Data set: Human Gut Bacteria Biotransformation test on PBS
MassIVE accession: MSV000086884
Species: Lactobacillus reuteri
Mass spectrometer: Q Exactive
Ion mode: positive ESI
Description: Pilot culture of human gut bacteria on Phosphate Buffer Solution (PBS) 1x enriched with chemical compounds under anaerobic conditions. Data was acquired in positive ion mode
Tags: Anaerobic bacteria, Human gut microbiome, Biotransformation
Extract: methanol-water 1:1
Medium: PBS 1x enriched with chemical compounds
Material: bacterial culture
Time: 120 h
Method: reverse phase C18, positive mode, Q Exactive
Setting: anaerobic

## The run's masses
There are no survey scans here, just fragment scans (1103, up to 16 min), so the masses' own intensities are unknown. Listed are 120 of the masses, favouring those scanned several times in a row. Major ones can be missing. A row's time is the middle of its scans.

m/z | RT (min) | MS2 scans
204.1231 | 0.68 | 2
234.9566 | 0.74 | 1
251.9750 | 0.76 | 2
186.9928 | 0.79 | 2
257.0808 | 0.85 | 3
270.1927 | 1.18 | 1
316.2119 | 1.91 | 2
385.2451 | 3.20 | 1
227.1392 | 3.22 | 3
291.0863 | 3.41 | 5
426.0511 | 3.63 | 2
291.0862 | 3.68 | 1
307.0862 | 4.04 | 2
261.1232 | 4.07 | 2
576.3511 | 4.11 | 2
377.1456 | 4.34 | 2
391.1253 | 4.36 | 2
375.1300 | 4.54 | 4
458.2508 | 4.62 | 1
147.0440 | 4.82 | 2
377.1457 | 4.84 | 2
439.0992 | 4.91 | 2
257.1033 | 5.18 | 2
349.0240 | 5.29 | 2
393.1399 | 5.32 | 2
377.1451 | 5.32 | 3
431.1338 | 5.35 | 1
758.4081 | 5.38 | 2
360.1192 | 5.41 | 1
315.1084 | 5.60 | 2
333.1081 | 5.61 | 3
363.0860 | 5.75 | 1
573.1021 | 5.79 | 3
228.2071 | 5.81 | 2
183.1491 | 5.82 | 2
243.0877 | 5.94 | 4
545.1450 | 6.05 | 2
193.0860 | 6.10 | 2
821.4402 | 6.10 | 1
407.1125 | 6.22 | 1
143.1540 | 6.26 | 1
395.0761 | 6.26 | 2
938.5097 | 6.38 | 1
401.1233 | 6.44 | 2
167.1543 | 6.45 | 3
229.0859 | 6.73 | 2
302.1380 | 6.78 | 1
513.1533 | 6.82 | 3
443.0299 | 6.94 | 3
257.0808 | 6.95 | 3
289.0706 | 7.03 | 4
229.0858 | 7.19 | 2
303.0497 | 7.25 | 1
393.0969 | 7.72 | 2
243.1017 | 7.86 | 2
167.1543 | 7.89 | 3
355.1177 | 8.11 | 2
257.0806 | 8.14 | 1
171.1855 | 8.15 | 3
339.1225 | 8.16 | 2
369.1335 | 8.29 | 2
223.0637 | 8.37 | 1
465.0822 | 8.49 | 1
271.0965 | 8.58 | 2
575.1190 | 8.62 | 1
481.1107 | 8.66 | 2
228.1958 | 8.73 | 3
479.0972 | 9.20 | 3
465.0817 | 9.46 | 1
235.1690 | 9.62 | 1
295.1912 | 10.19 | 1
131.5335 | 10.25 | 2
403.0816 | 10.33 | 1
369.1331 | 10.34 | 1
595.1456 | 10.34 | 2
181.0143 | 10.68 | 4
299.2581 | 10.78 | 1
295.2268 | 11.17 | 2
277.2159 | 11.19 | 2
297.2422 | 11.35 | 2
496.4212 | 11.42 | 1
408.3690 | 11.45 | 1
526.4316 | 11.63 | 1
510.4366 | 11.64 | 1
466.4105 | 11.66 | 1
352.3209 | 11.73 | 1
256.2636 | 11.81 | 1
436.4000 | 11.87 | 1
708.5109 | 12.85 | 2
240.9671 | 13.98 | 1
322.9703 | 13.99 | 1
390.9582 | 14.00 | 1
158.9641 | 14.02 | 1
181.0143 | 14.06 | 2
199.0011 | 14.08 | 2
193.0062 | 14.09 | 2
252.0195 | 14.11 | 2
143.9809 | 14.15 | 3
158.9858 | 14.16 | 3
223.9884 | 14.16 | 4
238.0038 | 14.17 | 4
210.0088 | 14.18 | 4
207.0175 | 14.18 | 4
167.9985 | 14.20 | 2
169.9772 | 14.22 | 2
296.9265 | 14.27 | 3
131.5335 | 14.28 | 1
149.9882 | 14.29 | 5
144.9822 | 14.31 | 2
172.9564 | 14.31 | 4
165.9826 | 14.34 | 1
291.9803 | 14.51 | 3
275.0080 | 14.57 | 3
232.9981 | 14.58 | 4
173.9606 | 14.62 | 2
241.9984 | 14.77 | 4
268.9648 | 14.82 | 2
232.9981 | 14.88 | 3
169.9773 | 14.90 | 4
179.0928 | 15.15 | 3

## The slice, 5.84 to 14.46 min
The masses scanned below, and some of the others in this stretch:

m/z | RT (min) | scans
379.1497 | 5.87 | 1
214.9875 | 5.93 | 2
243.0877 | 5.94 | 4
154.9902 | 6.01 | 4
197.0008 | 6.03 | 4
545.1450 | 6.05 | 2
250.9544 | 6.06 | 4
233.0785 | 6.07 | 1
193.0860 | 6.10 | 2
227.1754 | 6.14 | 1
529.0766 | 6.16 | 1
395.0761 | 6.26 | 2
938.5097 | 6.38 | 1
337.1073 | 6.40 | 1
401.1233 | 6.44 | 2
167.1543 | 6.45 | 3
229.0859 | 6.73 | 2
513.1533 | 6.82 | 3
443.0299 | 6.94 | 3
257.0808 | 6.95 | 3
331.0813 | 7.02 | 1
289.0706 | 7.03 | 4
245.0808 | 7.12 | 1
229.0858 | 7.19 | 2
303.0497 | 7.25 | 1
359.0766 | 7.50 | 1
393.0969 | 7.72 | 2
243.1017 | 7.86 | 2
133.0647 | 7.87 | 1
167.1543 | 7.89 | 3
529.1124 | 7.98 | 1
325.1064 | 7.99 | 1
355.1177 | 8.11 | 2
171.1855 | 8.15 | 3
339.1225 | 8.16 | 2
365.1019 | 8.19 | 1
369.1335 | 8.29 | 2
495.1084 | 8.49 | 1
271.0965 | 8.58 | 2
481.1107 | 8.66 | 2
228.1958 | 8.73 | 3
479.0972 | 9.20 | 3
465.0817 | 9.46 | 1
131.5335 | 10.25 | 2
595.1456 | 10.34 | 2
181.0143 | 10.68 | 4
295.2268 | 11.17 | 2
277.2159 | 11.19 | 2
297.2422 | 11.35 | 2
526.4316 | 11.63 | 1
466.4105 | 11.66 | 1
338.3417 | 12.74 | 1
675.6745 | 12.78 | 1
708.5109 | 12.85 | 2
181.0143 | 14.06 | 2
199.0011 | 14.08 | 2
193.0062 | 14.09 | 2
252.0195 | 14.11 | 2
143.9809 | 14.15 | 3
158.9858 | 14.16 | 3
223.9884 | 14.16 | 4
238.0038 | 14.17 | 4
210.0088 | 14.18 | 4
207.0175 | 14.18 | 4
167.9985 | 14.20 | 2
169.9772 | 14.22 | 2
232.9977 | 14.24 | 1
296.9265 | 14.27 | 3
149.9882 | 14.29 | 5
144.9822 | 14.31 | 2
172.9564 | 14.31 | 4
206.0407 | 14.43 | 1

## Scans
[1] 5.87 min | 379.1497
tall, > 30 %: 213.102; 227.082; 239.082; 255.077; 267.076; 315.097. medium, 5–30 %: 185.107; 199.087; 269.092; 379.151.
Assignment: Precursor loses C6H12O6 to 199.087.

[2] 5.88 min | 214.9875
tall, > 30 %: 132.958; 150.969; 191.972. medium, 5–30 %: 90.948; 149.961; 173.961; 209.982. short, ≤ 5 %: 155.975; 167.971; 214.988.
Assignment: Reads as inorganic or metal-containing ion. Confidence 0.80.

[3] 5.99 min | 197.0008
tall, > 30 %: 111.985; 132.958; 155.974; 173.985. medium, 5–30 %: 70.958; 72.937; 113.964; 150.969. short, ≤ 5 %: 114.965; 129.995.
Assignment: Reads as inorganic or metal-containing ion. Confidence 0.80.

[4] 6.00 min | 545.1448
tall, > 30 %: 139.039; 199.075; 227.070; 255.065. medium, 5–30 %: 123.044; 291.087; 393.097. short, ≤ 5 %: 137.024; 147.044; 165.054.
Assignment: Composition C30H25O10+; not identified further. Confidence 0.97. Class: Flavonoids.
Annotated peaks:
  123.044 C7H7O2+
  139.039 C7H7O3+
  165.054 C9H9O3+
  199.075 C13H11O2+
  227.070 C14H11O3+
  255.065 C15H11O4+
  291.087 C15H15O6+
  393.097 C22H17O7+

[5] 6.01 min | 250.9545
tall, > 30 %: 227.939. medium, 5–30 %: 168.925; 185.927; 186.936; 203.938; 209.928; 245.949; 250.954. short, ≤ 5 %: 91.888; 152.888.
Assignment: Reads as inorganic or metal-containing ion. Confidence 0.80.

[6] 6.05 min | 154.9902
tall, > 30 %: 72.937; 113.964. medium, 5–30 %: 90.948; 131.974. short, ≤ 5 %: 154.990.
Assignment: Reads as inorganic or metal-containing ion. Confidence 0.80.

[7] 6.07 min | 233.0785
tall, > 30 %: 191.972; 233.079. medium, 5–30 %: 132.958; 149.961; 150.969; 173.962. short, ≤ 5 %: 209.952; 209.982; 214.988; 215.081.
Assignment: Reads as inorganic or metal-containing ion. Confidence 0.80.

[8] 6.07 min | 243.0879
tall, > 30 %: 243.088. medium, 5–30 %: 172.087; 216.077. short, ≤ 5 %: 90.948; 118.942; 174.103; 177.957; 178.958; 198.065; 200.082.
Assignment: Precursor loses HCN to 216.077, HNCO to 200.082. Formula candidates: C12H11N4O2+ 0.51. The first would be C12H10N4O2 as [M+H]+. Under C12H11N4O2+: fragment formulas: 216.077 C11H10N3O2+, 200.082 C11H10N3O+, 198.065 C11H8N3O+, 172.087 C10H10N3+. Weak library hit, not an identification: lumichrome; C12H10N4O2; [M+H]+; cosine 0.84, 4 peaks.

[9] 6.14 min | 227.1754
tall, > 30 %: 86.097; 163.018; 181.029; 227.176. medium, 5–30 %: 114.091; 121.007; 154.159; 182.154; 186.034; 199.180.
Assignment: Composition C12H23N2O2+; not identified further. Confidence 1.00. Class: Carboxylic acids and derivatives.
Annotated peaks:
  86.097 C5H12N+
  114.091 C6H12NO+
  154.159 C10H20N+
  182.154 C11H20NO+
  199.180 C11H23N2O+
  227.176 precursor

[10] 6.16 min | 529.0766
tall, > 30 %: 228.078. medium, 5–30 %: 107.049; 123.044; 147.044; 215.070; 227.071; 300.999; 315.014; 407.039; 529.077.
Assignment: Unknown.

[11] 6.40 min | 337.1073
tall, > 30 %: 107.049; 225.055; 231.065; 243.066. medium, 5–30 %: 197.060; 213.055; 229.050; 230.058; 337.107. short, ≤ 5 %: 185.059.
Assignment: Composition C20H17O5+; not identified further. Confidence 0.99.
Annotated peaks:
  107.049 C7H7O+
  197.060 C13H9O2+
  213.055 C13H9O3+
  225.055 C14H9O3+
  229.050 C13H9O4+
  230.058 C13H10O4+•
  231.065 C13H11O4+
  243.066 C14H11O4+
  337.107 precursor

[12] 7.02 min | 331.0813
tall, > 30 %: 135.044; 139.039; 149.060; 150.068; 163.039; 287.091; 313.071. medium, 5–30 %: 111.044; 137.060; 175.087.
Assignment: Composition C17H15O7+; not identified further. Confidence 1.00.
Annotated peaks:
  111.044 C6H7O2+
  135.044 C8H7O2+
  137.060 C8H9O2+
  139.039 C7H7O3+
  149.060 C9H9O2+
  150.068 C9H10O2+•
  163.039 C9H7O3+
  287.091 C16H15O5+
  313.071 C17H13O6+

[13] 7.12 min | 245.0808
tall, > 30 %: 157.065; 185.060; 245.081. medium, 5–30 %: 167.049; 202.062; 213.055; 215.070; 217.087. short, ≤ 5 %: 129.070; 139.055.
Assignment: Ion C14H13O4+, likely [M+H]+ of C14H12O4; structure open. Confidence 0.99.
Annotated peaks:
  157.065 C11H9O+
  167.049 C12H7O+
  185.060 C12H9O2+
  213.055 C13H9O3+
  215.070 C13H11O3+
  217.087 C13H13O3+
  245.081 precursor
Structure candidates for C14H12O4 [M+H]+, most likely first:
  COc1cc(-c2ccc(O)c(C=O)c2)ccc1O (in silico) (0.05)
  2-hydroxy-5-(4-hydroxyphenyl)-3-methoxybenzaldehyde, COc1cc(-c2ccc(O)cc2)cc(C=O)c1O (0.05)
  something else (0.90)

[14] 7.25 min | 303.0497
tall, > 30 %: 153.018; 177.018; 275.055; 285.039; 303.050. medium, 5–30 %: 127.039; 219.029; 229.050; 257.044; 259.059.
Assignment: Composition C15H11O7+; not identified further. Confidence 1.00.
Annotated peaks:
  153.018 C7H5O4+
  177.018 C9H5O4+
  219.029 C11H7O5+
  229.050 C13H9O4+
  257.044 C14H9O5+
  259.059 C14H11O5+
  275.055 C14H11O6+
  285.039 C15H9O6+
  303.050 precursor

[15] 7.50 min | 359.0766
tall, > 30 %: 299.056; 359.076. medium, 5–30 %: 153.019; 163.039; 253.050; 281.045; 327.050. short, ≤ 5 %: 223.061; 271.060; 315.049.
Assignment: Ion C18H15O8+, likely [M+H]+ of C18H14O8; structure open. Confidence 0.91.
Annotated peaks:
  153.019 C7H5O4+
  163.039 C9H7O3+
  253.050 C15H9O4+
  271.060 C15H11O5+
  281.045 C16H9O5+
  299.056 C16H11O6+
  315.049 C16H11O7+
  327.050 C17H11O7+
  359.076 precursor
Structure candidates for C18H14O8 [M+H]+, most likely first:
  COC(=O)Cc1c(-c2ccc(O)c(O)c2)oc2cc(O)cc(O)c2c1=O (in silico) (0.12)
  COC(=O)Cc1cc(O)cc2oc(-c3cc(O)c(O)c(O)c3)cc(=O)c12 (0.06)
  something else (0.82)

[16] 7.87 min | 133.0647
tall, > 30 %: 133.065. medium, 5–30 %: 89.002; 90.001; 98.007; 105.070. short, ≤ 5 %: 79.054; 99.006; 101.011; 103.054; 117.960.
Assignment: Composition C9H9O+; not identified further. Confidence 1.00.
Annotated peaks:
  79.054 C6H7+
  103.054 C8H7+
  105.070 C8H9+
  133.065 precursor

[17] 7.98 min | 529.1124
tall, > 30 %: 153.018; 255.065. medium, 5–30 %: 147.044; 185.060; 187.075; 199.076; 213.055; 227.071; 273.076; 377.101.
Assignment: Composition C29H21O10+; not identified further. This ion alone may not settle the call. Confidence 0.91.
Annotated peaks:
  147.044 C9H7O2+
  153.018 C7H5O4+
  185.060 C12H9O2+
  187.075 C12H11O2+
  199.076 C13H11O2+
  213.055 C13H9O3+
  227.071 C14H11O3+
  255.065 C15H11O4+
  273.076 C15H13O5+
  377.101 C22H17O6+

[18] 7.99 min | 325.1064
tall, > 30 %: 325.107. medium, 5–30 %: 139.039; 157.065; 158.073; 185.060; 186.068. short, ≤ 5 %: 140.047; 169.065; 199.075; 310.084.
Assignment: Composition C19H17O5+; not identified further. Confidence 0.97.
Annotated peaks:
  139.039 C7H7O3+
  157.065 C11H9O+
  158.073 C11H10O+•
  169.065 C12H9O+
  185.060 C12H9O2+
  186.068 C12H10O2+•
  199.075 C13H11O2+
  310.084 C18H14O5+•
  325.107 precursor

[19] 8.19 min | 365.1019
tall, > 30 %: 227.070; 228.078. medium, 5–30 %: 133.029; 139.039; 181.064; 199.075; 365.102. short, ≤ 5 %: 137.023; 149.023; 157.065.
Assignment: Tentative composition C21H17O6+. Confidence 0.76.
Annotated peaks:
  133.029 C8H5O2+
  139.039 C7H7O3+
  149.023 C8H5O3+
  181.064 C13H9O+
  199.075 C13H11O2+
  227.070 C14H11O3+
  228.078 C14H12O3+•
  365.102 precursor

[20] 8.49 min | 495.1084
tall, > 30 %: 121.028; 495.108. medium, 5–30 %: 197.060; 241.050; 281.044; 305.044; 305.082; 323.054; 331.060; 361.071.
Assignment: No annotation.

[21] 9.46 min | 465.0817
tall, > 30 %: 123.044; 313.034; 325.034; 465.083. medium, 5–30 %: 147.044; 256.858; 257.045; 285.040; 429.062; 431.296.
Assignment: Composition C24H17O10+; not identified further. Confidence 0.99. Class: Flavonoids.
Annotated peaks:
  123.044 C7H7O2+
  147.044 C9H7O2+
  257.045 C14H9O5+
  285.040 C15H9O6+
  313.034 C16H9O7+
  325.034 C17H9O7+
  429.062 C24H13O8+
  465.083 precursor

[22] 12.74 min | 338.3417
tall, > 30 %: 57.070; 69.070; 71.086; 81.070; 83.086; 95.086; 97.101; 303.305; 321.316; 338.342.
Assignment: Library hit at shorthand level: FA 22:1 amide | C22H43NO | [M+H]+. Belongs to fatty acid amide.
Annotated peaks:
  57.070 C4H9+
  69.070 C5H9+
  71.086 C5H11+
  81.070 C6H9+
  83.086 C6H11+
  95.086 C7H11+
  97.101 C7H13+
  303.305 C22H39+
  321.316 C22H41O+
  338.342 precursor

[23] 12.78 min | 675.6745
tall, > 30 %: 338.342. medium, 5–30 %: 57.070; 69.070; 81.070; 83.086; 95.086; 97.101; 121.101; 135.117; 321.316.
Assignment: Elutes with scan 22, and the two masses fit one molecule, C22H43NO, as [M+H]+ there and [2M+H]+ here. So this ion is probably C44H87N2O2+.
Annotated peaks:
  57.070 C4H9+
  69.070 C5H9+
  81.070 C6H9+
  83.086 C6H11+
  95.086 C7H11+
  97.101 C7H13+
  121.101 C9H13+
  135.117 C10H15+
  321.316 C22H41O+
  338.342 C22H44NO+

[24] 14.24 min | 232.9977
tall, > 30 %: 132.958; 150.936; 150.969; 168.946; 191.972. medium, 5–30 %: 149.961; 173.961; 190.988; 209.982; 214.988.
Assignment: Reads as inorganic or metal-containing ion. Confidence 0.80.

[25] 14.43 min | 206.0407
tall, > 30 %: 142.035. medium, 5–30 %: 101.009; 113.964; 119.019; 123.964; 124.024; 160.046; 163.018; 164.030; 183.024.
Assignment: Formula candidates: C5H8N3O6+ 0.12.

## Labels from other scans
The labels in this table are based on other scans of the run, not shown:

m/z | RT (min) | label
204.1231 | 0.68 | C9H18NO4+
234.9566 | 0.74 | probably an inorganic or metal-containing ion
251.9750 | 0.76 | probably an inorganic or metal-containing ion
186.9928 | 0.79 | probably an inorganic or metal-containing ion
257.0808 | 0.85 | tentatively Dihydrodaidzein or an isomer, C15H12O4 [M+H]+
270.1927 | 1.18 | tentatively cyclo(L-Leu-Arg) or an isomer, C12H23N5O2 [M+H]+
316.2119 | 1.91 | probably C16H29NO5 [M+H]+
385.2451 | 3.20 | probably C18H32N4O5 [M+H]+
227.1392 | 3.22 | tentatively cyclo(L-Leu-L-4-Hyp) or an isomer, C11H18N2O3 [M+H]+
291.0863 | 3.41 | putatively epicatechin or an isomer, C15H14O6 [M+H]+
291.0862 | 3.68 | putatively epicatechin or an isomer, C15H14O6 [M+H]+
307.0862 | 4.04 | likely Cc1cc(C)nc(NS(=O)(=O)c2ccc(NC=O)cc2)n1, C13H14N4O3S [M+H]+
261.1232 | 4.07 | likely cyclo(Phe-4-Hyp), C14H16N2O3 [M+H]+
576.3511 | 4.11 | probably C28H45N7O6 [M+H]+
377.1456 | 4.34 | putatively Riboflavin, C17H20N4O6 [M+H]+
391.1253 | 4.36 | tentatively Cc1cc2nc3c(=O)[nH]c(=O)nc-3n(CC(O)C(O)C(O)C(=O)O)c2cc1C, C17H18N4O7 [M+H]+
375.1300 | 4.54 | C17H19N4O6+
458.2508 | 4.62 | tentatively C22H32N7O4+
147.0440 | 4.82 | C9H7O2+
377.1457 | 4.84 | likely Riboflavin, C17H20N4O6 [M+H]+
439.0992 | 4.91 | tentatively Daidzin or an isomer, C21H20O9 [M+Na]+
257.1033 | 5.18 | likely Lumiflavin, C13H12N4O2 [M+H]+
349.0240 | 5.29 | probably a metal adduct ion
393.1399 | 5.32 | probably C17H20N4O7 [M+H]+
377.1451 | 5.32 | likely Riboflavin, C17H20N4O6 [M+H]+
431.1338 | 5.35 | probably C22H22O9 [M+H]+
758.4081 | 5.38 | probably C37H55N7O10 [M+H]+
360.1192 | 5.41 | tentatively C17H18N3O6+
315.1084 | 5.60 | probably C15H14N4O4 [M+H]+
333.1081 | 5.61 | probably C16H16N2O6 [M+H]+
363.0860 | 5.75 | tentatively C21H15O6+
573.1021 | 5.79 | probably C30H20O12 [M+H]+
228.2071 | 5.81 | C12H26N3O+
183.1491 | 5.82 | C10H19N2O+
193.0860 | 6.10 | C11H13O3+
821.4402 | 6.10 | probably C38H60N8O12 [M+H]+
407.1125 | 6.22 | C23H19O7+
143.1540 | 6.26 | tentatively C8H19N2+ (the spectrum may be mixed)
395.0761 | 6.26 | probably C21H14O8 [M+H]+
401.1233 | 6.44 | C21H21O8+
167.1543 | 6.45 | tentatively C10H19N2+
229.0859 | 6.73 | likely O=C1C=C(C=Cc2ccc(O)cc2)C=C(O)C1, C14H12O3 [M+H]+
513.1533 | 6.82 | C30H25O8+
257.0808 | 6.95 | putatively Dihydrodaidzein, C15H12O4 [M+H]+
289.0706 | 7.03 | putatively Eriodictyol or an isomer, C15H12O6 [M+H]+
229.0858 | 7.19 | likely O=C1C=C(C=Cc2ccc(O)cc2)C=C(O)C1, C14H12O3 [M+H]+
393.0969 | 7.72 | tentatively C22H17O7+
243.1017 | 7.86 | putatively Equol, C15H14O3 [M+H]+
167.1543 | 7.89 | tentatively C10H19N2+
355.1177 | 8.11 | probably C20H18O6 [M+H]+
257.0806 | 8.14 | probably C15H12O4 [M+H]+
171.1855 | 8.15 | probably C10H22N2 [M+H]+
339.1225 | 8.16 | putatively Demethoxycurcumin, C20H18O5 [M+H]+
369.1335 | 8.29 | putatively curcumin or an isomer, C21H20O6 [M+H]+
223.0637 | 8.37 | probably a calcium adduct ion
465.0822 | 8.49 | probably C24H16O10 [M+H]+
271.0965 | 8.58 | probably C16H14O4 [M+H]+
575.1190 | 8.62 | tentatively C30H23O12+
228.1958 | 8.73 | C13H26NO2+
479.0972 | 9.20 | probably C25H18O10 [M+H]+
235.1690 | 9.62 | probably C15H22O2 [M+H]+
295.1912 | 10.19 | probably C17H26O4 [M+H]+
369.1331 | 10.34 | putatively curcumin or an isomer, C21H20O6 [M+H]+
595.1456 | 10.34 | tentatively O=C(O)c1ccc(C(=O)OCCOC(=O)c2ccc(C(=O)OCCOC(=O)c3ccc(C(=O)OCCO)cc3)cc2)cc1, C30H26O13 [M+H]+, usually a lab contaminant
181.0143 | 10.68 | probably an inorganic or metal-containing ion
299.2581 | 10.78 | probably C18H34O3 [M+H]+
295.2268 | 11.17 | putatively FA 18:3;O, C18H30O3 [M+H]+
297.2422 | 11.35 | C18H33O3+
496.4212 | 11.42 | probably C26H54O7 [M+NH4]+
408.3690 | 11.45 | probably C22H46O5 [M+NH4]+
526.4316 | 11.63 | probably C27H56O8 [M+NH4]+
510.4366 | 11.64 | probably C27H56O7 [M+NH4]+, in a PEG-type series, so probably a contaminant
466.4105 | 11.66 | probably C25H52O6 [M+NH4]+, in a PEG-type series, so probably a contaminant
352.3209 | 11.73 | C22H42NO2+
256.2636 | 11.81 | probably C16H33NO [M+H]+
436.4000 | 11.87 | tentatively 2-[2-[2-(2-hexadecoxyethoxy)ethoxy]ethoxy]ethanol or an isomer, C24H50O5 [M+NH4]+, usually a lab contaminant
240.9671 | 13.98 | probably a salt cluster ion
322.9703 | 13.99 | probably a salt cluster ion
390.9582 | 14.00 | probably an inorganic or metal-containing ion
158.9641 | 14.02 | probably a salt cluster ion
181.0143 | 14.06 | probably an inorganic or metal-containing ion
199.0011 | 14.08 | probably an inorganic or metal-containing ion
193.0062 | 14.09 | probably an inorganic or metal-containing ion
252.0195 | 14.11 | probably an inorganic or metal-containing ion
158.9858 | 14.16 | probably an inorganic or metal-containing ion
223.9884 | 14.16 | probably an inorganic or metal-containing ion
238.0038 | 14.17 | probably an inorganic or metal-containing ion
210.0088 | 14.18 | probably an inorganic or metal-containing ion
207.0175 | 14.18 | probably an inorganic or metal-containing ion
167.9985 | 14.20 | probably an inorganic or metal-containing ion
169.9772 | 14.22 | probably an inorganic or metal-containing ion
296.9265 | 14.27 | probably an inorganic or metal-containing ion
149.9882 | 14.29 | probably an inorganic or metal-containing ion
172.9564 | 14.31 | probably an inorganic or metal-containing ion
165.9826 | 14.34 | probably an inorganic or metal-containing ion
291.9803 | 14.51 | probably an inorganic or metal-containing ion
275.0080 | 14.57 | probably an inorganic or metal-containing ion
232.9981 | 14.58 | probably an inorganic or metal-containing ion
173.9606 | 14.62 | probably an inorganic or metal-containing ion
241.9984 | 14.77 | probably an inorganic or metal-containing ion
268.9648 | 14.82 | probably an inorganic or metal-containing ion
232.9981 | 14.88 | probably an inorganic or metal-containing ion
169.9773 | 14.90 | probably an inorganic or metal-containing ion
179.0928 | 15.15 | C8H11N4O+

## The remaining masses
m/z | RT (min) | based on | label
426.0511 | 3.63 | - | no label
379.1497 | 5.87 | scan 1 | no label
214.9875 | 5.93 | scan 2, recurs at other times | probably an inorganic or metal-containing ion (perhaps background, or a peak's tail)
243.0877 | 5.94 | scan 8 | no label
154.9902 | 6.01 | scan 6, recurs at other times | probably an inorganic or metal-containing ion (perhaps background, or a peak's tail)
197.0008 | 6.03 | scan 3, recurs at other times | probably an inorganic or metal-containing ion (perhaps background, or a peak's tail)
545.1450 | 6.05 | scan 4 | C30H25O10+
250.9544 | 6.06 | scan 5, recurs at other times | probably an inorganic or metal-containing ion (perhaps background, or a peak's tail)
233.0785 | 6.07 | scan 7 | probably an inorganic or metal-containing ion
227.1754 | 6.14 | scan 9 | C12H23N2O2+
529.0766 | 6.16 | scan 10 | no label
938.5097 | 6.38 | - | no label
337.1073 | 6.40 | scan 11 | C20H17O5+
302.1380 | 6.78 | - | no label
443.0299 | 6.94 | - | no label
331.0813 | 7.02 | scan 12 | C17H15O7+
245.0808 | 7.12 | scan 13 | probably C14H12O4 [M+H]+
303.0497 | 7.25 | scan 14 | C15H11O7+
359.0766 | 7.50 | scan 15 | probably C18H14O8 [M+H]+
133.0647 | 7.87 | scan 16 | C9H9O+
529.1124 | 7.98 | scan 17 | probably C29H21O10+
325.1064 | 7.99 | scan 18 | C19H17O5+
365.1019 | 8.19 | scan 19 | tentatively C21H17O6+
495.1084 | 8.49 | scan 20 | no label
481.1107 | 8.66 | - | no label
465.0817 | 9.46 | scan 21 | C24H17O10+
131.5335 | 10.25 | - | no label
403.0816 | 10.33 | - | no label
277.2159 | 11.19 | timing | probably [M+H-H2O]+ of the molecule that gives 295.2268 (putatively FA 18:3;O)
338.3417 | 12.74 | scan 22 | putatively FA 22:1 amide, C22H43NO [M+H]+, usually a lab contaminant
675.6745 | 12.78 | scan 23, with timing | probably [2M+H]+ of the molecule that gives 338.3417 (putatively FA 22:1 amide), usually a lab contaminant
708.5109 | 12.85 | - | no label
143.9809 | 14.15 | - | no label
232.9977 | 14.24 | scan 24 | probably an inorganic or metal-containing ion
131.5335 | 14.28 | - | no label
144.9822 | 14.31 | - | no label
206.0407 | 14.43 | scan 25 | no label

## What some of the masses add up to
- At 11.17 min, 2 masses probably come from one molecule, putatively FA 18:3;O (C18H30O3): 295.2268 [M+H]+ and 277.2159 [M+H-H2O]+.
- At 12.74 min, 2 masses probably come from one molecule, putatively FA 22:1 amide (C22H43NO), usually a lab contaminant: 338.3417 [M+H]+ and 675.6745 [2M+H]+.